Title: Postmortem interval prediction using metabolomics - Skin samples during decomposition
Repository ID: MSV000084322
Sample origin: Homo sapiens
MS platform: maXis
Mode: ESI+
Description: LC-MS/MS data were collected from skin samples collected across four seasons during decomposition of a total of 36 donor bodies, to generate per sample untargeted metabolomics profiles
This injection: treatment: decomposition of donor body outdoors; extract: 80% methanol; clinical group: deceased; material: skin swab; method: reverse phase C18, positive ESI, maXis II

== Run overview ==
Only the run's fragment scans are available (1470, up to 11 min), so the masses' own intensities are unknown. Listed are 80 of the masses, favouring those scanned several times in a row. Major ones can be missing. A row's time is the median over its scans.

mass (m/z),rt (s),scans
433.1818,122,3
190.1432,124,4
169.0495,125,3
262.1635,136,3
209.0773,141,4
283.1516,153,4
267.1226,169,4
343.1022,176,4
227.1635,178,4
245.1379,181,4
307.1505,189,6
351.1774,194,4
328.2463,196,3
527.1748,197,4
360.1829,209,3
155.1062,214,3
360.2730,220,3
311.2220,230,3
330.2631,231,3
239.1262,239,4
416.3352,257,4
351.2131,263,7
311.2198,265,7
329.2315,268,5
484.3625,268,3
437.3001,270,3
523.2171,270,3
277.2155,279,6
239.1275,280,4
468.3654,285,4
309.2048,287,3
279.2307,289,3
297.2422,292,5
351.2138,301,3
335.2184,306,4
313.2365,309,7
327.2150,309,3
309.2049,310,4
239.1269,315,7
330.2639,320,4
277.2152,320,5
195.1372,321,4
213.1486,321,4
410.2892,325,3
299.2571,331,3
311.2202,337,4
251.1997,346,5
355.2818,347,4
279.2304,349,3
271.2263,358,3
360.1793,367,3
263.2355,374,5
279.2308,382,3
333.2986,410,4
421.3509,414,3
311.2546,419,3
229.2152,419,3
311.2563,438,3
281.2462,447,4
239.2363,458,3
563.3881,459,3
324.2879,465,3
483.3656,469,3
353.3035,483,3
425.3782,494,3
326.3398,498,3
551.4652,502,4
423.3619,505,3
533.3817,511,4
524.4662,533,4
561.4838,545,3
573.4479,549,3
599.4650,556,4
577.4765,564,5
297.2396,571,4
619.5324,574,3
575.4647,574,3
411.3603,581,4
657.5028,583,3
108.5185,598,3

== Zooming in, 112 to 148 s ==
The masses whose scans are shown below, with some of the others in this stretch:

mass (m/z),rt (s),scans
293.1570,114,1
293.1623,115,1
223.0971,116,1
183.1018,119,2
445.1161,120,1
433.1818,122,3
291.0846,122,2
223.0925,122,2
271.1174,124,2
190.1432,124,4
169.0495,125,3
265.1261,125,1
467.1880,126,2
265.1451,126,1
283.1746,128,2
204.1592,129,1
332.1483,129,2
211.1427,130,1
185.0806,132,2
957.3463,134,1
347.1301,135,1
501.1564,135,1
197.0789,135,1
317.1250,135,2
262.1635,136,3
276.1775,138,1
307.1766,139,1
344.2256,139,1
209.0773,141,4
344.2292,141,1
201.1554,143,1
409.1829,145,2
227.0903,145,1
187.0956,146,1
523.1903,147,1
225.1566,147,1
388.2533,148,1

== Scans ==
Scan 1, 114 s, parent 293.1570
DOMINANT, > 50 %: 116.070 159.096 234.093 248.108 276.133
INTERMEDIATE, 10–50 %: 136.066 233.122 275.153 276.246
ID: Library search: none. No formula scored well. Neutral losses: NH3 to 276.133. Small ions: 116.070 C5H10NO2+.

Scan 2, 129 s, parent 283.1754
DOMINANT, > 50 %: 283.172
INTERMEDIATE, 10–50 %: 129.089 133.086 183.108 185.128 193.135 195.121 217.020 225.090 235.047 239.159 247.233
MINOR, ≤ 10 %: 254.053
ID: Best ion formula, uncertain: C12H27O7+. A better scan would help confirm this.

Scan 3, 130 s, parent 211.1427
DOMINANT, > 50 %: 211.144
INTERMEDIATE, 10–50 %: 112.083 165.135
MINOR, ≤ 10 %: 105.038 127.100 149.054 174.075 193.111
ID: The ion is C11H19N2O2+. A better scan would help confirm this.

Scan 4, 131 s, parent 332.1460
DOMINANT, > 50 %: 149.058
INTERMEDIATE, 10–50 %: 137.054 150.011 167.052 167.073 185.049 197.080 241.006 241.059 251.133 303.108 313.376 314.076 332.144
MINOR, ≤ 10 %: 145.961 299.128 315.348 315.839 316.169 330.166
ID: Best ion formula, uncertain: C18H22NO5+. A better scan would help confirm this.
Assigned peaks:
  197.080 C10H13O4+
  149.058 C9H9O2+

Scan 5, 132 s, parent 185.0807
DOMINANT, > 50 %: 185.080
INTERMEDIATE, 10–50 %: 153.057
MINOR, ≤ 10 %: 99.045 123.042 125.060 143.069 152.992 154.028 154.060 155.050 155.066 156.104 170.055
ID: The ion is C9H13O4+. A better scan would help confirm this.

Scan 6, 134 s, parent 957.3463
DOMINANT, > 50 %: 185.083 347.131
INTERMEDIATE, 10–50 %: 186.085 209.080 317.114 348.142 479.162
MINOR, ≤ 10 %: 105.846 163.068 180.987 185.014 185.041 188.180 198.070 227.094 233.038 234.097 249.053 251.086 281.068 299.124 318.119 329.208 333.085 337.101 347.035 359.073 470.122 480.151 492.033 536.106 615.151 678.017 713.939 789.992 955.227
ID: [2M+H]+ of C20H30O13; a weak lead is Kelampayoside A, COc1cc(OC2OC(COC3OCC(O)(CO)C3O)C(O)C(O)C2O)cc(OC)c1OC or something close to it. Another ion of the same compound would help confirm this.
Assigned peaks:
  615.151 C26H31O17+
  333.085 C13H17O10+
  329.208 C21H29O3+
  281.068 C13H13O7+
  251.086 C20H11+
  249.053 C16H9O3+
  227.094 C11H15O5+
  209.080 C11H13O4+
  185.083 C9H13O4+

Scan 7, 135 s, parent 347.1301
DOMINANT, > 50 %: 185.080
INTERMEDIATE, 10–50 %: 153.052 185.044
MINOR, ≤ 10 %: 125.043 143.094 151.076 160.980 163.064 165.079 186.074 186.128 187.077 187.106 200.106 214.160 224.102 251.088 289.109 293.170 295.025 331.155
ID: Ion C15H23O9+, likely [M+H]+ of C15H22O9; structure open. A better scan would help confirm this.
Assigned peaks:
  187.077 C12H11O2+
  185.080 C9H13O4+
  185.044 C8H9O5+
  151.076 C9H11O2+
  125.043 C3H9O5+

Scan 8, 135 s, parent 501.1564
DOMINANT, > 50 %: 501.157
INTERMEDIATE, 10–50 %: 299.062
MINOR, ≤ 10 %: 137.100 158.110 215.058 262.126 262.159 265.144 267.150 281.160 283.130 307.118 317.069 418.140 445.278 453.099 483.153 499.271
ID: Best ion formula, uncertain: C20H30NaO13+. Another ion of the same compound would help confirm this.

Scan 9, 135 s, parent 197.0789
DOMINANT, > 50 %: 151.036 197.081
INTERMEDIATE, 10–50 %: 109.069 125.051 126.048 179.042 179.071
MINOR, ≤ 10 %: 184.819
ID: The ion is C10H13O4+. A better scan would help confirm this.

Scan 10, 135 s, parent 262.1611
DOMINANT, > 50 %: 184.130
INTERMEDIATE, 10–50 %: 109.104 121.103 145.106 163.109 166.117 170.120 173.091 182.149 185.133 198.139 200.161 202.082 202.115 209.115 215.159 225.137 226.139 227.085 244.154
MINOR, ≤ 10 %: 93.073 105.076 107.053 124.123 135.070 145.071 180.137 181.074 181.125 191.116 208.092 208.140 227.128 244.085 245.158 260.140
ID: Best ion formula, uncertain: C12H24NO5+. A better scan would help confirm this.

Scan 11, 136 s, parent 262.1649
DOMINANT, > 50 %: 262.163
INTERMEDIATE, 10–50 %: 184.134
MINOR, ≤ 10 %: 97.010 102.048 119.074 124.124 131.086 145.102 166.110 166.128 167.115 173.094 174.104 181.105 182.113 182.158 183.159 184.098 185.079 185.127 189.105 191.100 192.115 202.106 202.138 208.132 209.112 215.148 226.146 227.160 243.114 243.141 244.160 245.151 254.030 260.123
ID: Best ion formula, uncertain: C12H24NO5+. A better scan would help confirm this.
Assigned peaks:
  262.163 C12H24NO5+ precursor
  226.146 C12H20NO3+
  208.132 C12H18NO2+
  202.106 C9H16NO4+
  184.134 C10H18NO2+
  184.098 C9H14NO3+
  173.094 C12H13O+
  145.102 C11H13+
  131.086 C10H11+

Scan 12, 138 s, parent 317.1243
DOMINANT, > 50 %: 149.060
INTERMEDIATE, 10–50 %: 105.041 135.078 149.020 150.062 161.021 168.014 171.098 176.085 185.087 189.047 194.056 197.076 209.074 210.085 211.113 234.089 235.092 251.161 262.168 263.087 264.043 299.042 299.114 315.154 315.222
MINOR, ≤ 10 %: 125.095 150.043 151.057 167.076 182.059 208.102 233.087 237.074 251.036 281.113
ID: The ion is C14H21O8+. A better scan would help confirm this. Some main peaks are unassigned, so the spectrum may be mixed.

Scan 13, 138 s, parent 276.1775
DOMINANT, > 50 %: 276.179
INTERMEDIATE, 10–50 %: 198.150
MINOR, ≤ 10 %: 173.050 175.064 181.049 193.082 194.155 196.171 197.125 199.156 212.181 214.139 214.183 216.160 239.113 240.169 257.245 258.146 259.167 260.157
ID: Ion C13H26NO5+, likely [M+H]+ of C13H25NO5; structure open. A better scan would help confirm this.
Assigned peaks:
  276.179 C13H26NO5+ precursor
  216.160 C11H22NO3+
  214.183 C12H24NO2+
  198.150 C11H20NO2+
  196.171 C12H22NO+
  194.155 C12H20NO+

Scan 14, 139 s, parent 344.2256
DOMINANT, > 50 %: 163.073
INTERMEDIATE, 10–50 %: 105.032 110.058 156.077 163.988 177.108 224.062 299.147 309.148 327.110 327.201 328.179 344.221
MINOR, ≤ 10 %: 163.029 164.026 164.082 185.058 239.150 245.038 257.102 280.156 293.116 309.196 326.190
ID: The ion is C14H34NO8+. A better scan would help confirm this. Some main peaks are unassigned, so the spectrum may be mixed.

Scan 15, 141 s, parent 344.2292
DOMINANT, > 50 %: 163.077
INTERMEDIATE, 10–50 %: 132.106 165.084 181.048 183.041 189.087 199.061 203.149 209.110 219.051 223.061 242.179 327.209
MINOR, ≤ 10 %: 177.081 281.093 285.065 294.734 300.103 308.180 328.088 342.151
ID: Best ion formula, uncertain: C14H34NO8+. A better scan would help confirm this.

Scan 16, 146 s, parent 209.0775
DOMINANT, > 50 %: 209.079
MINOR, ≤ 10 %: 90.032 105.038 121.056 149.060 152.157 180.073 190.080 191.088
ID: Best ion formula, uncertain: C9H14NaO4+. A better scan would help confirm this.

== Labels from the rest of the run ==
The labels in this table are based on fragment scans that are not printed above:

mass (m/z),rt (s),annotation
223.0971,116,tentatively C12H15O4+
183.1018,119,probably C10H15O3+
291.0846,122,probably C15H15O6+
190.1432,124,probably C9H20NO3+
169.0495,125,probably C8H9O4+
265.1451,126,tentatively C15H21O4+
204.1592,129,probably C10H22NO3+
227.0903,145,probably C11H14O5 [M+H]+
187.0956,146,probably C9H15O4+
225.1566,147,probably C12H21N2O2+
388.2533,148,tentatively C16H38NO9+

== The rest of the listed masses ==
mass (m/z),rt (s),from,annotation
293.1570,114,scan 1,unassigned
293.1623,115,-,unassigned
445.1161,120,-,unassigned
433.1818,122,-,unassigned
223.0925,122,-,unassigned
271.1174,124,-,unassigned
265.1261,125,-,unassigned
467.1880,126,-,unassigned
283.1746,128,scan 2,tentatively C12H27O7+
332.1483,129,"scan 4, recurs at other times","tentatively C18H22NO5+ (perhaps background, or a peak's tail)"
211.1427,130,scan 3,probably C11H19N2O2+
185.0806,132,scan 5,probably C9H13O4+
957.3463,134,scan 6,"tentatively Kelampayoside A or an isomer, C20H30O13 [2M+H]+"
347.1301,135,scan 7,probably C15H22O9 [M+H]+
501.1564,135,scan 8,tentatively C20H30NaO13+
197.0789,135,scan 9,probably C10H13O4+
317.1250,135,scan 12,probably C14H21O8+ (the spectrum may be mixed)
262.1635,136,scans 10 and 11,tentatively C12H24NO5+
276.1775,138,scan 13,probably C13H25NO5 [M+H]+
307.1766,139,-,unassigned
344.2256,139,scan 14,probably C14H34NO8+ (the spectrum may be mixed)
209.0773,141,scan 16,tentatively C9H14NaO4+
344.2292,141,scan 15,tentatively C14H34NO8+
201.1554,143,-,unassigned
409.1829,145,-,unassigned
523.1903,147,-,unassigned